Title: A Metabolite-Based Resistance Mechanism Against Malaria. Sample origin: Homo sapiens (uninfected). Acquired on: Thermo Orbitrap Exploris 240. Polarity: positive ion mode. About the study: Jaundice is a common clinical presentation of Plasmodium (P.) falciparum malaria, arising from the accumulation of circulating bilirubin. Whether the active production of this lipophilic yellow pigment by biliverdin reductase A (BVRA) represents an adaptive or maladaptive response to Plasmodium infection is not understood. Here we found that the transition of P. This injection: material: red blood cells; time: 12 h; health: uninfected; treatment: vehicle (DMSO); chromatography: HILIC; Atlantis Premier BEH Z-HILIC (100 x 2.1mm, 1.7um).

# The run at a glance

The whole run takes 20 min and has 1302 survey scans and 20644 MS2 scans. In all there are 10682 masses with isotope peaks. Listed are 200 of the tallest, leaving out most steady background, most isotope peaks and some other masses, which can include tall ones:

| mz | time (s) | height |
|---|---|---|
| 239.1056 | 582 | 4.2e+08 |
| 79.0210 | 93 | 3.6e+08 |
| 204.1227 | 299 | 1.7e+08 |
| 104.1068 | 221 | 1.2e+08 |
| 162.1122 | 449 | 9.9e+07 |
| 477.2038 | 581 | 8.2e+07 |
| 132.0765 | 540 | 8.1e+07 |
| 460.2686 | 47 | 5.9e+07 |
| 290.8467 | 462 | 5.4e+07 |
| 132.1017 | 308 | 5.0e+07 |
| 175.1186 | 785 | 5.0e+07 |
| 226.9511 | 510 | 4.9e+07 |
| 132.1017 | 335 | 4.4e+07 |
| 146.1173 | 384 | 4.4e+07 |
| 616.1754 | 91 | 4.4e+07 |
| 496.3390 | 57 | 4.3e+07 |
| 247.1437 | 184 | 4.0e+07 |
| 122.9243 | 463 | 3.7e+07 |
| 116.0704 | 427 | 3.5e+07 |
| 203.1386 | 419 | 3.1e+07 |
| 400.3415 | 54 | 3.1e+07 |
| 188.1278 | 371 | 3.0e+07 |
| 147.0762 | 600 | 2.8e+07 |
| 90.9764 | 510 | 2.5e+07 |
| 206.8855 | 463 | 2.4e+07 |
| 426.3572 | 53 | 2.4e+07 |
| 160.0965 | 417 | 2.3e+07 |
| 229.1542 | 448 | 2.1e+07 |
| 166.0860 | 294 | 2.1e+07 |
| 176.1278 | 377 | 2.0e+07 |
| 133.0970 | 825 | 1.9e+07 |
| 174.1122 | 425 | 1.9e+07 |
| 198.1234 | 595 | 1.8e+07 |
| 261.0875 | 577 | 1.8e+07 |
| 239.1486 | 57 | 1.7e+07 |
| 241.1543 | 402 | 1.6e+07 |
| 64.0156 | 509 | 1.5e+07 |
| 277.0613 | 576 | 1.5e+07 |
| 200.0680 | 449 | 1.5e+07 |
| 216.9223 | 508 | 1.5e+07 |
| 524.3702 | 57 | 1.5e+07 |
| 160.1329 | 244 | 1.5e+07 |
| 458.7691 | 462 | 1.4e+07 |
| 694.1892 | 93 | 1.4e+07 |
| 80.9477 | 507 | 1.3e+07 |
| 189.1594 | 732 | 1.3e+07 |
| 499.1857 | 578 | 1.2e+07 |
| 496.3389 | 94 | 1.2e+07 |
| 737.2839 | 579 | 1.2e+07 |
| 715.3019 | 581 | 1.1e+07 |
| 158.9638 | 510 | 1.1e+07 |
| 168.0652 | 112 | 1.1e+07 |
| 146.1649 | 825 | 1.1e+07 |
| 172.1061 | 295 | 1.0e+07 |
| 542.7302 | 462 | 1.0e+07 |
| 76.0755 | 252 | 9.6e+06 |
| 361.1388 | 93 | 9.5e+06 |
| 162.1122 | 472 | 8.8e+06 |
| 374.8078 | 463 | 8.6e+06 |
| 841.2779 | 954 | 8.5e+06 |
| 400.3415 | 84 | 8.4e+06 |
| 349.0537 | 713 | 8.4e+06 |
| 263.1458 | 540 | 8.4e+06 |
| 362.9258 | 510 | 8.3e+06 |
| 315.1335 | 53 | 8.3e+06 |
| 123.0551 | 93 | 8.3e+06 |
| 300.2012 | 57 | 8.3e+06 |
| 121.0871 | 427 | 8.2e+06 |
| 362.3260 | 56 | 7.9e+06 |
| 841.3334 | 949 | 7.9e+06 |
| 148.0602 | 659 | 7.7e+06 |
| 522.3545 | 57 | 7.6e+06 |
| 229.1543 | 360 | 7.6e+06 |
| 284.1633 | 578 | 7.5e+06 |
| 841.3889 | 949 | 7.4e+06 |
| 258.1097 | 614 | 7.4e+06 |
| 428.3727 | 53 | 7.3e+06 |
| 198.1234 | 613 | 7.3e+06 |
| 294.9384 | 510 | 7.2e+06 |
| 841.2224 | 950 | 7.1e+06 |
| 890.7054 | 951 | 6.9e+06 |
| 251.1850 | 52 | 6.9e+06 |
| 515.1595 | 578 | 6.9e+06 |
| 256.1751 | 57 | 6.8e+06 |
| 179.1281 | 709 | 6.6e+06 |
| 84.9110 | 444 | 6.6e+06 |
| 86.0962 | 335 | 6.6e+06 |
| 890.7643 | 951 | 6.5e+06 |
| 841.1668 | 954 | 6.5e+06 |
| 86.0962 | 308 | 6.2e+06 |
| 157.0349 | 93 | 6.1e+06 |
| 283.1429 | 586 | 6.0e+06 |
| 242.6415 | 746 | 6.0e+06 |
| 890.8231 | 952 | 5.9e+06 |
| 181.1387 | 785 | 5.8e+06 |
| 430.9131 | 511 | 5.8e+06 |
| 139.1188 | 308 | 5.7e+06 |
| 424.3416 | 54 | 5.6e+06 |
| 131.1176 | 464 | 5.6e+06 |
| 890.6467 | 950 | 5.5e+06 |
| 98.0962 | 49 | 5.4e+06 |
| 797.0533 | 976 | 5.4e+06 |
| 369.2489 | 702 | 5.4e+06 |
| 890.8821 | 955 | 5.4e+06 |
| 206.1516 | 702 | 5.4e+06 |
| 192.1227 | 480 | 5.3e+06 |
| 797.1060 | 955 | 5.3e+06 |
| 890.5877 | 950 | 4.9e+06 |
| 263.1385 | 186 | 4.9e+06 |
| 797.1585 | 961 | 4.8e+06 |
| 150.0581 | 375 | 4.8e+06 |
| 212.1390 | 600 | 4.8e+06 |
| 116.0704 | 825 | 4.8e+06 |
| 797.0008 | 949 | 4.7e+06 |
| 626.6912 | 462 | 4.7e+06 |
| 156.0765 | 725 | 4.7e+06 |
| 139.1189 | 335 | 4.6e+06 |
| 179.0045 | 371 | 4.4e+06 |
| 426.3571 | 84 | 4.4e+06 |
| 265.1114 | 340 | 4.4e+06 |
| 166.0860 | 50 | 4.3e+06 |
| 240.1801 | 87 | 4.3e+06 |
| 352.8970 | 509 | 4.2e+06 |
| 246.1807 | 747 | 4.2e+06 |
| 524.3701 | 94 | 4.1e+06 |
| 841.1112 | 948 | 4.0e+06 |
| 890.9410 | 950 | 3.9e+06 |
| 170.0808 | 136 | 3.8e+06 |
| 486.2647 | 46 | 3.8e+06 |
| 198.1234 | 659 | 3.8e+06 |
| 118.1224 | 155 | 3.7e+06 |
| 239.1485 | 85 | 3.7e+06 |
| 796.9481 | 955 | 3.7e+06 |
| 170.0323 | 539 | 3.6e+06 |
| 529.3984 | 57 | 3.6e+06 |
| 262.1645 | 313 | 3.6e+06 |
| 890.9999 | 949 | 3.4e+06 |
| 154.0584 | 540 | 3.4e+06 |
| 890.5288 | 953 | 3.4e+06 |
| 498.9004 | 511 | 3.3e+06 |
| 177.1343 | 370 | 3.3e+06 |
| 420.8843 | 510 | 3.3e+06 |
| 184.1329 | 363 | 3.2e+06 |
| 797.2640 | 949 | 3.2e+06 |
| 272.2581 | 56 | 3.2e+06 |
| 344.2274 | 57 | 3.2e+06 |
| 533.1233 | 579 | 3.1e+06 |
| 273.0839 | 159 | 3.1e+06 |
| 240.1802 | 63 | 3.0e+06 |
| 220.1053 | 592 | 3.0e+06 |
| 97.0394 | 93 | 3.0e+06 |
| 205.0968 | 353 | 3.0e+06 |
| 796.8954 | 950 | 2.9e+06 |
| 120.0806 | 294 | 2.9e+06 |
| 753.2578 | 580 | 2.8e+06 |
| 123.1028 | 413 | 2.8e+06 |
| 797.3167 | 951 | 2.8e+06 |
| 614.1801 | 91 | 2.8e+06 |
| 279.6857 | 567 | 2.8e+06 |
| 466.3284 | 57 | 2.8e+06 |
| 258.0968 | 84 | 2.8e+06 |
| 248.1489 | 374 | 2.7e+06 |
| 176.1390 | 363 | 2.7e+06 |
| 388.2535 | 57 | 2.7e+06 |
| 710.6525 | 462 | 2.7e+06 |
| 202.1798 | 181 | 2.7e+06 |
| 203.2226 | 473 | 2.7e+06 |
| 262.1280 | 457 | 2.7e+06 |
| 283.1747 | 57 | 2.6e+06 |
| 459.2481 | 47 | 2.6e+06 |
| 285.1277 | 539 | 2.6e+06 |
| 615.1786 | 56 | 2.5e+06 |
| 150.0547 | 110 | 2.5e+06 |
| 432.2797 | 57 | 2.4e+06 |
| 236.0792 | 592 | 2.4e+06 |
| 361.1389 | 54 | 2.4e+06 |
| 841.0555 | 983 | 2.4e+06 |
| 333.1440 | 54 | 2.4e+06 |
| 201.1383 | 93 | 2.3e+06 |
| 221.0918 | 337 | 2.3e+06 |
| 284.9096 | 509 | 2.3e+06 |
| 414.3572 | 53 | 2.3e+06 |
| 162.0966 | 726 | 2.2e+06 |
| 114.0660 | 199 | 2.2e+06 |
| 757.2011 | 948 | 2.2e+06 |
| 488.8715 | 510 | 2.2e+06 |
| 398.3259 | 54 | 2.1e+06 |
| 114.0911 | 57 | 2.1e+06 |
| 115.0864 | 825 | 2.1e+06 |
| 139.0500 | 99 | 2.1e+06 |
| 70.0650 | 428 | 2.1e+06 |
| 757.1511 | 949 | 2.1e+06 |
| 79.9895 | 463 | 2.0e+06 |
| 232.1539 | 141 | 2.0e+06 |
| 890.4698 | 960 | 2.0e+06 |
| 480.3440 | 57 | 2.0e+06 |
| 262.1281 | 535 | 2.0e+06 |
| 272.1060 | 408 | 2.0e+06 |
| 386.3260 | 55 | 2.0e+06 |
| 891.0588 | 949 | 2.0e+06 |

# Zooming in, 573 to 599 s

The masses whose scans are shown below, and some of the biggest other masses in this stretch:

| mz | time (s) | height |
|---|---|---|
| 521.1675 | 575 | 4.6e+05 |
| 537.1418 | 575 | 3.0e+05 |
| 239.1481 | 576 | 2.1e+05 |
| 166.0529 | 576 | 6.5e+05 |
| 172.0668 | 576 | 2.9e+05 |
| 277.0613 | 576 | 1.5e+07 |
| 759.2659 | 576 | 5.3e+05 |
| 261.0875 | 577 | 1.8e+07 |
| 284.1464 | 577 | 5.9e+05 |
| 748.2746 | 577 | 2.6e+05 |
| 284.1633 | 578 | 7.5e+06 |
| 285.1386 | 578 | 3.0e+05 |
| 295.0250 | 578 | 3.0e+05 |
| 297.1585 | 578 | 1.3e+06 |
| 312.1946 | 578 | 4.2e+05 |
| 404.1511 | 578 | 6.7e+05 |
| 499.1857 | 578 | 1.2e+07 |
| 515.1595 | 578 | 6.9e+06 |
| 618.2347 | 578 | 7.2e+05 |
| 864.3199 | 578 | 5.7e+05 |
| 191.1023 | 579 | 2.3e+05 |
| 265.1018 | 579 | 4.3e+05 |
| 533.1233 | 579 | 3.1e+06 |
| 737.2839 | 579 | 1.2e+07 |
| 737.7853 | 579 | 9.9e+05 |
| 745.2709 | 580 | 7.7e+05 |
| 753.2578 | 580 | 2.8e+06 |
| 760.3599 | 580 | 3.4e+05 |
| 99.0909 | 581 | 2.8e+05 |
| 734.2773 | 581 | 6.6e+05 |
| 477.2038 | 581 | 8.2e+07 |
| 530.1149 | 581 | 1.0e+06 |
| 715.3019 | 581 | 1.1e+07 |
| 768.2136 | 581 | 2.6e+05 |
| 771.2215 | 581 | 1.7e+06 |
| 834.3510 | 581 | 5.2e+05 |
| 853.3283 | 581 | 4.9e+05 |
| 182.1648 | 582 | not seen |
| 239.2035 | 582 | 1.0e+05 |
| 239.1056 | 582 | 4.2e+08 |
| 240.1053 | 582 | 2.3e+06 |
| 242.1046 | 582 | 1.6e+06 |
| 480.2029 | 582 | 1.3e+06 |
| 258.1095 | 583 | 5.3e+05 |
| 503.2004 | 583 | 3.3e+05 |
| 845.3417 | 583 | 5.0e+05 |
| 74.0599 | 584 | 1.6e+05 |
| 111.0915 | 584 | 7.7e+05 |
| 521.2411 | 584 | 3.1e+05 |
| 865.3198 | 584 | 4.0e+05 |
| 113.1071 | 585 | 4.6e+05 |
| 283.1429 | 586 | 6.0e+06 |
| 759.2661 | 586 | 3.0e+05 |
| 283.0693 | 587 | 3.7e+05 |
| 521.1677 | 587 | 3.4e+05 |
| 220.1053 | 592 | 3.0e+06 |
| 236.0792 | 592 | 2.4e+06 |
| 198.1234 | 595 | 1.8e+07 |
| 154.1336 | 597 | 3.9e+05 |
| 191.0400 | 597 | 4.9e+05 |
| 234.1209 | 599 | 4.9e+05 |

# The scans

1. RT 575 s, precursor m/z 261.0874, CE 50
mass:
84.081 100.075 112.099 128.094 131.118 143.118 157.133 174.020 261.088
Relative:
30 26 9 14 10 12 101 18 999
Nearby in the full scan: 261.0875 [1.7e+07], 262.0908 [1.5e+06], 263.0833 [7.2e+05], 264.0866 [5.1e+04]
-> 4-(2-Hydroxyethyl)-1-piperazineethanesulfonic acid, O=S(=O)(O)CCN1CCN(CCO)CC1; C8H18N2O4S, [M+Na]+. No standard was run. (p = 0.98). Class: Diazinanes.
Peak formulas, by exact mass: 84.081: C5H10N+; 100.075: C5H10NO+; 131.118: C6H15N2O+ (piece *N1CCN(CCO)CC1); 143.118: C7H15N2O+ (piece *CN1CCN(CCO)CC1); 157.133: C8H17N2O+ (piece *CCN1CCN(CCO)CC1); 174.020: C4H9NNaO3S+; 261.088: C8H18N2NaO4S+ precursor
Chance of each structure for C8H18N2O4S [M+Na]+: 4-(2-Hydroxyethyl)-1-piperazineethanesulfonic acid, O=S(=O)(O)CCN1CCN(CCO)CC1 (98%); something else (2%)

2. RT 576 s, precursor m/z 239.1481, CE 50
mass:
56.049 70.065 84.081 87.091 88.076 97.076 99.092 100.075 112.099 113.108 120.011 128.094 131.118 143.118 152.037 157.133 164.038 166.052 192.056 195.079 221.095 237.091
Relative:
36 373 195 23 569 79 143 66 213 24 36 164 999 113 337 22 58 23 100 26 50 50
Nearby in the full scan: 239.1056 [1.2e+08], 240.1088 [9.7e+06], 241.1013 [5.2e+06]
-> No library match. No confident formula. By mass alone: 143.118 C7H15N2O+, 131.118 C6H15N2O+, 100.075 C5H10NO+, 99.092 C5H11N2+, 97.076 C5H9N2+, 88.076 C4H10NO+, 84.081 C5H10N+, 70.065 C4H8N+. Often a marker: 84.081 (lysine or pipecolate immonium), 70.065 (proline immonium); isomers are possible. The spectrum may be mixed.

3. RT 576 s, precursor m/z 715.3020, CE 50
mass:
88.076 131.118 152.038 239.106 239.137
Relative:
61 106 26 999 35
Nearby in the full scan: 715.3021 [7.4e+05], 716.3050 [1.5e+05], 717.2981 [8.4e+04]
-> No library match. No confident formula. By mass alone: 131.118 C6H15N2O+, 88.076 C4H10NO+.

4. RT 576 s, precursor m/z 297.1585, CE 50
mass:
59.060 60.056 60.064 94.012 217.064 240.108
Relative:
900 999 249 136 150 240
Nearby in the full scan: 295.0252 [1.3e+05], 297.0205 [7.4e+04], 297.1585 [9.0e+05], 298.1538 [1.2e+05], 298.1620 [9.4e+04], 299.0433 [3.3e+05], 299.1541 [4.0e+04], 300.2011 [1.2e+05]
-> Best ion formula, uncertain: C18H21N2O2+. A better scan would help confirm this.

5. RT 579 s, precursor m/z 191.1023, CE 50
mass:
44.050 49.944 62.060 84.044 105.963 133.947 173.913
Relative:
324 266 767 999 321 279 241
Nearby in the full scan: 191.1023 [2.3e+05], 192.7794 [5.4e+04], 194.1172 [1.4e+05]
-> Ion C7H15N2O4+, likely [M+H]+ of C7H14N2O4; structure open. (p = 0.95).
Peak formulas, by exact mass: 44.050: C2H6N+; 62.060: C2H8NO+; 84.044: C4H6NO+
Chance of each structure for C7H14N2O4 [M+H]+: 2-amino-5-(2-aminoethoxy)-5-oxopentanoic acid, NCCOC(=O)CCC(N)C(=O)O (21%); 4-amino-5-(2-aminoethoxy)-5-oxopentanoic acid, NCCOC(=O)C(N)CCC(=O)O (11%); n5-(2-hydroxyethyl)-l-glutamine, NC(CCC(=O)NCCO)C(=O)O (11%); something else (57%)

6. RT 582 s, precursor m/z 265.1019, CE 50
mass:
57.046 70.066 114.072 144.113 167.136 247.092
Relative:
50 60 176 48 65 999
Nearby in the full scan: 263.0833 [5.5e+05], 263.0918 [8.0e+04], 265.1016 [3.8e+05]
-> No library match. Candidate ion formulas, none certain: C11H22O3PS+ 0.09. Mass differences fit H2O to 247.092.

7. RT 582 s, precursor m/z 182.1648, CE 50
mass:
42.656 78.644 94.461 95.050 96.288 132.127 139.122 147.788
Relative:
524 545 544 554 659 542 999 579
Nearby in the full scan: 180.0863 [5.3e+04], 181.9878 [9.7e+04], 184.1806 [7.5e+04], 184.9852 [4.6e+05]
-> Ion C10H20N3+, likely [M+H]+ of C10H19N3; structure open. Much of the strong signal is not assigned to this ion.

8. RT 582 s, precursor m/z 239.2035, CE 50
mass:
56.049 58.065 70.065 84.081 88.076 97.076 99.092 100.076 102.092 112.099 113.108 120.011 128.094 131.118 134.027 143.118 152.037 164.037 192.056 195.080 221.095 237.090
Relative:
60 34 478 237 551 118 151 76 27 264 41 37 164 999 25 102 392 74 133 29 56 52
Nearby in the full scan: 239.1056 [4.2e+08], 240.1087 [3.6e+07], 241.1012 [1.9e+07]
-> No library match. No confident formula. The spectrum may be mixed.

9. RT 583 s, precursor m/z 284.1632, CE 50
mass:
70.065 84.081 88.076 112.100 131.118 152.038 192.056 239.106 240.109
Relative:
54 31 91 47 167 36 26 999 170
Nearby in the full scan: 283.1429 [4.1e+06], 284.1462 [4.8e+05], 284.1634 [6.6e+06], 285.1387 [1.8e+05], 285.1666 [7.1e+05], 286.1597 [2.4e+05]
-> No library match. Candidate ion formulas, none certain: C10H26N3O4S+ 0.74; C18H22NO2+ 0.26. The first would be C10H25N3O4S as [M+H]+. Under C10H26N3O4S+: fragment formulas: 239.106 C8H19N2O4S+, 131.118 C6H15N2O+, 88.076 C4H10NO+, 70.065 C4H8N+. Mass differences fit C2H7N to 239.106.

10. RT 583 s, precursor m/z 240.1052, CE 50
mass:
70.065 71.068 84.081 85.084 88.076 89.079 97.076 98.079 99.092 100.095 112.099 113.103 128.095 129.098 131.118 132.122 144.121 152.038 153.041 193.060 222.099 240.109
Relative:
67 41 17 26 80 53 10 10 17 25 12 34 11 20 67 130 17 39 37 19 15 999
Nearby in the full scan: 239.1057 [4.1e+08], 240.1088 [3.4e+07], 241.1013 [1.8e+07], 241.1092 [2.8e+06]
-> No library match. No confident formula. By mass alone: 88.076 C4H10NO+, 84.081 C5H10N+, 70.065 C4H8N+. Often a marker: 70.065 (proline immonium); isomers are possible. The spectrum may be mixed.

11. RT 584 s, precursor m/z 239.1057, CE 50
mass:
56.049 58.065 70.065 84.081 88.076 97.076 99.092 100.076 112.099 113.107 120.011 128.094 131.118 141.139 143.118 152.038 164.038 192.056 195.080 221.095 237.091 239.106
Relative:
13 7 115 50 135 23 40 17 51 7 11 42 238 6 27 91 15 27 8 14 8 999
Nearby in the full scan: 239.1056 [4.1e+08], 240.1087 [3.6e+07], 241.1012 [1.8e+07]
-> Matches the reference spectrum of 4-(2-Hydroxyethyl)-1-piperazineethanesulfonic acid. Formula C8H18N2O4S, ion [M+H]+, structure O=S(=O)([O-])CCN1CC[NH+](CCO)CC1.
Peak formulas, by exact mass: 58.065: C3H8N+; 70.065: C4H8N+; 84.081: C5H10N+; 88.076: C4H10NO+; 97.076: C5H9N2+; 99.092: C5H11N2+; 100.076: C5H10NO+; 131.118: C6H15N2O+; 143.118: C7H15N2O+; 152.038: C4H10NO3S+; 164.038: C5H10NO3S+; 195.080: C6H15N2O3S+; 221.095: C8H17N2O3S+; 239.106: C8H19N2O4S+ precursor

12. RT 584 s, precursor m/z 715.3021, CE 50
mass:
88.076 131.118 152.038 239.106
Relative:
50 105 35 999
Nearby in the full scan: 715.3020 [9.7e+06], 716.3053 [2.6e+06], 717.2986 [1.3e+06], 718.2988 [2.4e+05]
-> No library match. No confident formula. By mass alone: 131.118 C6H15N2O+, 88.076 C4H10NO+.

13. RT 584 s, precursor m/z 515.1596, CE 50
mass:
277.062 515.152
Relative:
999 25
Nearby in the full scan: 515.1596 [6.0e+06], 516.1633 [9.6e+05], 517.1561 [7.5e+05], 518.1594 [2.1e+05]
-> Comes out with scan 1, and together they fit one molecule, C8H18N2O4S, as [M+Na]+ there and [2M+K]+ here. The ion is then C16H36KN4O8S2+.

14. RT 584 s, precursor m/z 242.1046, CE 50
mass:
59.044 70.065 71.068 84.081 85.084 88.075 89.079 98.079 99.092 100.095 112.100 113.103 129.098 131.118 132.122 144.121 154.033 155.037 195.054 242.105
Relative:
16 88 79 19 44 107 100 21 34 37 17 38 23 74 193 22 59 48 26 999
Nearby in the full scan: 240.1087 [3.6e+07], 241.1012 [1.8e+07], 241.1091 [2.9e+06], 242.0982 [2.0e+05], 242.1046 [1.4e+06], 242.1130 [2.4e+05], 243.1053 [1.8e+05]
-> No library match. No confident formula. By mass alone: 99.092 C5H11N2+, 88.075 C4H10NO+, 84.081 C5H10N+, 70.065 C4H8N+. Often a marker: 70.065 (proline immonium); isomers are possible.

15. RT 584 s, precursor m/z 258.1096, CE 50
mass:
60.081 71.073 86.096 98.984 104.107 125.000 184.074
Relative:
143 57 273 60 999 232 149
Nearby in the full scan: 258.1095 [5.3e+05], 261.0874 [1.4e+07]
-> C8H20NO6P, seen as [M+H]+. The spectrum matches Glycero-3-phosphocholine, C[N+](C)(C)CCOP(=O)([O-])OCC(O)CO (MSI level 2).
Peak formulas, by exact mass: 60.081: C3H10N+; 86.096: C5H12N+; 98.984: H4O4P+; 104.107: C5H14NO+; 125.000: C2H6O4P+; 184.074: C5H15NO4P+

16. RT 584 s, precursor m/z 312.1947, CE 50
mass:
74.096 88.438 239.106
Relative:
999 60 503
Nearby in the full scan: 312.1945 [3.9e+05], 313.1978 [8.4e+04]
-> Best ion formula, uncertain: C20H26NO2+. A better scan would help confirm this. (p = 0.88).
Peak formulas, by exact mass: 74.096: C4H12N+; 239.106: C16H15O2+
Chance of each structure for C20H25NO2 [M+H]+: 4-(diethylamino)-2,2-diphenylbutanoic acid, CCN(CC)CCC(C(=O)O)(c1ccccc1)c1ccccc1 (12%); something else (88%)

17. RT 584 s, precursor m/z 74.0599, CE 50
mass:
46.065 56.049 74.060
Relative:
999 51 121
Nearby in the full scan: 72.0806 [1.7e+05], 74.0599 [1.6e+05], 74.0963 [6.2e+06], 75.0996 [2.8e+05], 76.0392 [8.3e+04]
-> Tentatively Dimethylformamide, CN(C)C=O (C3H7NO, [M+H]+). (p = 0.53) The spectrum may be mixed.
Peak formulas, by exact mass: 46.065: C2H8N+; 56.049: C3H6N+; 74.060: C3H8NO+ precursor
Chance of each structure for C3H7NO [M+H]+: Dimethylformamide, CN(C)C=O (53%); N-Methylacetamide, CNC(C)=O (13%); Aminoacetone, CC(=O)CN (4%); Propanamide, CCC(N)=O (3%); something else (27%)

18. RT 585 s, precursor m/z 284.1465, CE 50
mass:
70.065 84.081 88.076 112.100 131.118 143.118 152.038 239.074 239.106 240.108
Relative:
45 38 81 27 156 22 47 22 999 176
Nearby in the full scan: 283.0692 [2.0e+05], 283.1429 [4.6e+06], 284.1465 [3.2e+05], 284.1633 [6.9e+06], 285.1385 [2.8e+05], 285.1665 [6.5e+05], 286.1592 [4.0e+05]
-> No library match. No confident formula. By mass alone: 131.118 C6H15N2O+, 88.076 C4H10NO+. The spectrum may be mixed.

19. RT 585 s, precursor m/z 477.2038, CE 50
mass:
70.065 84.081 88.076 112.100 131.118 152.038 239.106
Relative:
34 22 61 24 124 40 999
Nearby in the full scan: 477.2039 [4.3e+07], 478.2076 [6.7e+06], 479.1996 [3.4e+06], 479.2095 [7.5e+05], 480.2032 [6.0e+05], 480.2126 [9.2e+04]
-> Appears at about the same time as scan 11, and together they fit one molecule, C8H18N2O4S, as [M+H]+ there and [2M+H]+ here. That would make the ion C16H37N4O8S2+.
Peak formulas, by exact mass: 88.076: C4H10NO+; 131.118: C6H15N2O+; 152.038: C4H10NO3S+

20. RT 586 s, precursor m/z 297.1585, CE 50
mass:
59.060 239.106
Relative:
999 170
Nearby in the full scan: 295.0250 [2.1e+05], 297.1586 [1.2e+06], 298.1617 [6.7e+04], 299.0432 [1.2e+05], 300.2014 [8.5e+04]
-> Best ion formula, uncertain: C18H21N2O2+. A better scan would help confirm this. (p = 0.72).
Peak formulas, by exact mass: 59.060: C2H7N2+; 239.106: C16H15O2+

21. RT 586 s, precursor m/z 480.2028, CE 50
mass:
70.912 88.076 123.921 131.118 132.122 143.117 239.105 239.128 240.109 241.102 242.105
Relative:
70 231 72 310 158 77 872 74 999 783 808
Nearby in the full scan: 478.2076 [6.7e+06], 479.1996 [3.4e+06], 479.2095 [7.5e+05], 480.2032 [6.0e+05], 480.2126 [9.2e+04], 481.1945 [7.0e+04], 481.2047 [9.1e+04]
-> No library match. No confident formula. By mass alone: 143.117 C7H15N2O+, 88.076 C4H10NO+.

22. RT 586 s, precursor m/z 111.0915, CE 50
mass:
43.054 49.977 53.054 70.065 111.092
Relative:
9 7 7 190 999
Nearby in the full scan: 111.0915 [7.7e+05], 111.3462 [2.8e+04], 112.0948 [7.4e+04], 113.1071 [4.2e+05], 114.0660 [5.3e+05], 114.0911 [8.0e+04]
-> Composition C6H11N2+; not identified further. (p = 0.99).
Peak formulas, by exact mass: 43.054: C3H7+; 70.065: C4H8N+; 111.092: C6H11N2+ precursor

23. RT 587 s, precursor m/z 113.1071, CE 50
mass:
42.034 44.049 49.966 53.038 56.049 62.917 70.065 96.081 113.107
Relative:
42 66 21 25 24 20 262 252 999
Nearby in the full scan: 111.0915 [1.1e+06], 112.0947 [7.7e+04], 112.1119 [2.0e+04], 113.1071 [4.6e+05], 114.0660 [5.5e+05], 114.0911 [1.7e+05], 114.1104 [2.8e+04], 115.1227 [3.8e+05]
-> Composition C6H13N2+; not identified further. (p = 1.00).
Peak formulas, by exact mass: 42.034: C2H4N+; 44.049: C2H6N+; 53.038: C4H5+; 56.049: C3H6N+; 70.065: C4H8N+; 96.081: C6H10N+; 113.107: C6H13N2+ precursor

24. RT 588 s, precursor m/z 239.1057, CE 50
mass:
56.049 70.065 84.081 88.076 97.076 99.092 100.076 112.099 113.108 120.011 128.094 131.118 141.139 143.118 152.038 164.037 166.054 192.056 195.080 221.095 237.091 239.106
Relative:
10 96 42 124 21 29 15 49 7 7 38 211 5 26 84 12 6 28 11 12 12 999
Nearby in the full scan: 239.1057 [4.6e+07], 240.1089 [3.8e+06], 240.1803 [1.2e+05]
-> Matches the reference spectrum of 4-(2-Hydroxyethyl)-1-piperazineethanesulfonic acid. Formula C8H18N2O4S, ion [M+H]+, structure C1C[NH+](CCO)CCN1CCS(=O)(=O)[O-].
Peak formulas, by exact mass: 70.065: C4H8N+; 84.081: C5H10N+; 88.076: C4H10NO+; 97.076: C5H9N2+; 99.092: C5H11N2+; 100.076: C5H10NO+; 131.118: C6H15N2O+; 143.118: C7H15N2O+; 152.038: C4H10NO3S+; 164.037: C5H10NO3S+; 195.080: C6H15N2O3S+; 221.095: C8H17N2O3S+; 239.106: C8H19N2O4S+ precursor

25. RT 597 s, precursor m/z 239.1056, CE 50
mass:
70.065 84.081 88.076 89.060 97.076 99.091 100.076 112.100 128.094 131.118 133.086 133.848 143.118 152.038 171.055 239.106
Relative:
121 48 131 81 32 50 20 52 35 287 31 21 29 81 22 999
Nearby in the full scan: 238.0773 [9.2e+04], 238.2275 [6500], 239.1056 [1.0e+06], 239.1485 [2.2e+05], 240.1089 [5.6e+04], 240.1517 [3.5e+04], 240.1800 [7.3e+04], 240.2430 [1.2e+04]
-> Level 3: C8H18N2O4S | [M+H]+ | 4-(2-Hydroxyethyl)-1-piperazineethanesulfonic acid or isomer | C1CN(CCS(=O)(=O)[O-])CC[NH+]1CCO.
Peak formulas, by exact mass: 70.065: C4H8N+; 84.081: C5H10N+; 88.076: C4H10NO+; 97.076: C5H9N2+; 99.091: C5H11N2+; 100.076: C5H10NO+; 131.118: C6H15N2O+; 143.118: C7H15N2O+; 152.038: C4H10NO3S+; 239.106: C8H19N2O4S+ precursor

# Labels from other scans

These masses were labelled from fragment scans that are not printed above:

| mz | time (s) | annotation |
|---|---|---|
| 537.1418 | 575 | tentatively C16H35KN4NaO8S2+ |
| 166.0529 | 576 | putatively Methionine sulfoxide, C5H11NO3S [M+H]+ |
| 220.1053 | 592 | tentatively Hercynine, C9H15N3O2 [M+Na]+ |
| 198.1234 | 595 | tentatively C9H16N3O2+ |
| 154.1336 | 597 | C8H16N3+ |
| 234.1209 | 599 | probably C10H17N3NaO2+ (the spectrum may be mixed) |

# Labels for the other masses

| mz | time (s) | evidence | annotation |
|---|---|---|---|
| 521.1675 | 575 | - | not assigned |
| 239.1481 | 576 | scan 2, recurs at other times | not assigned (perhaps background, or a peak's tail) |
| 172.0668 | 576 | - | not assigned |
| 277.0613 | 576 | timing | probably [M+K]+ of the molecule that gives 261.0875 (C8H18N2O4S), usually a lab contaminant |
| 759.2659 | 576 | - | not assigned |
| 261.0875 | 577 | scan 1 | 4-(2-Hydroxyethyl)-1-piperazineethanesulfonic acid, C8H18N2O4S [M+Na]+, usually a lab contaminant |
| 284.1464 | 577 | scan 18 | not assigned |
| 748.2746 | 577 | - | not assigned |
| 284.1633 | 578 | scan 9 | not assigned |
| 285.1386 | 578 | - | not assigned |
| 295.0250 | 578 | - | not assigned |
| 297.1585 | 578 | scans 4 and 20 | tentatively C18H21N2O2+ |
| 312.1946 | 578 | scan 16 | tentatively C20H26NO2+ |
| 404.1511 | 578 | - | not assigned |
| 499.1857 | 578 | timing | probably [2M+Na]+ of the molecule that gives 261.0875 (C8H18N2O4S), usually a lab contaminant |
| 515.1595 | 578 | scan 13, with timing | probably [2M+K]+ of the molecule that gives 261.0875 (C8H18N2O4S), usually a lab contaminant |
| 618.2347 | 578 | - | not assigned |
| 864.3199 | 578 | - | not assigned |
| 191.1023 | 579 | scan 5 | probably C7H14N2O4 [M+H]+ |
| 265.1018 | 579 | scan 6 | not assigned |
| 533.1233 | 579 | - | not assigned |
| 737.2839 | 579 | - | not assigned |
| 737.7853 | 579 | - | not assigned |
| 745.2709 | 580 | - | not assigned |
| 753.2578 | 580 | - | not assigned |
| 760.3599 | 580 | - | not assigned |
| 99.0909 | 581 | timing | probably an in-source fragment of the molecule that gives 239.1056 (C8H18N2O4S), usually a lab contaminant |
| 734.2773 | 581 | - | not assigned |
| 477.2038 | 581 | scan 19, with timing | probably [2M+H]+ of the molecule that gives 239.1056 (C8H18N2O4S), usually a lab contaminant |
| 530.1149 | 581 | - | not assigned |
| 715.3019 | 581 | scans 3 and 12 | not assigned |
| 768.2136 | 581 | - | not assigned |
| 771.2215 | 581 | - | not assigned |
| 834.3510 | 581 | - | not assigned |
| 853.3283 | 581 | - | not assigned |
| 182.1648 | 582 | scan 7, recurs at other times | probably C10H19N3 [M+H]+ (the spectrum may be mixed) (not in the survey scan, so doubtful) (perhaps background, or a peak's tail) |
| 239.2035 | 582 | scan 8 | not assigned |
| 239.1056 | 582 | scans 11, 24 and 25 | putatively 4-(2-Hydroxyethyl)-1-piperazineethanesulfonic acid, C8H18N2O4S [M+H]+, usually a lab contaminant |
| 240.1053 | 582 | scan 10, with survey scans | probably an isotope peak of 239.1056 |
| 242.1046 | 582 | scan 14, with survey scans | probably an isotope peak of 239.1056 |
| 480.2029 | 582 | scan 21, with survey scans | probably an isotope peak of 477.2038 |
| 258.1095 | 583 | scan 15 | putatively Glycero-3-phosphocholine, C8H20NO6P [M+H]+ |
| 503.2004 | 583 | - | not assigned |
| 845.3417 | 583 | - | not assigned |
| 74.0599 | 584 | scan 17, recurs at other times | tentatively Dimethylformamide, C3H7NO [M+H]+ (the spectrum may be mixed), usually a lab contaminant (perhaps background, or a peak's tail) |
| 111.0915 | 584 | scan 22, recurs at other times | C6H11N2+ (perhaps background, or a peak's tail) |
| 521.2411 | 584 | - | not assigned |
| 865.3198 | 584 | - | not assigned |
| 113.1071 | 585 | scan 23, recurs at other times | C6H13N2+ (perhaps background, or a peak's tail) |
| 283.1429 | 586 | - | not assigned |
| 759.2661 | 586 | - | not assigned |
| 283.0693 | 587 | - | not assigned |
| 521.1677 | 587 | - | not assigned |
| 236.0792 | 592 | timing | probably [M+K]+ of the molecule that gives 220.1053 (tentatively Hercynine) |
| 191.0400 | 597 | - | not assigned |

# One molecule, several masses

- At 577 s, 4 masses probably come from one molecule, 4-(2-Hydroxyethyl)-1-piperazineethanesulfonic acid (C8H18N2O4S), usually a lab contaminant: 261.0875 [M+Na]+, 277.0613 [M+K]+, 499.1857 [2M+Na]+ and 515.1595 [2M+K]+.
- At 582 s, 3 masses probably come from one molecule, putatively 4-(2-Hydroxyethyl)-1-piperazineethanesulfonic acid (C8H18N2O4S), usually a lab contaminant: 239.1056 [M+H]+, 477.2038 [2M+H]+ and 99.0909 fragment.
- At 592 s, 2 masses probably come from one molecule, tentatively Hercynine (C9H15N3O2): 220.1053 [M+Na]+ and 236.0792 [M+K]+.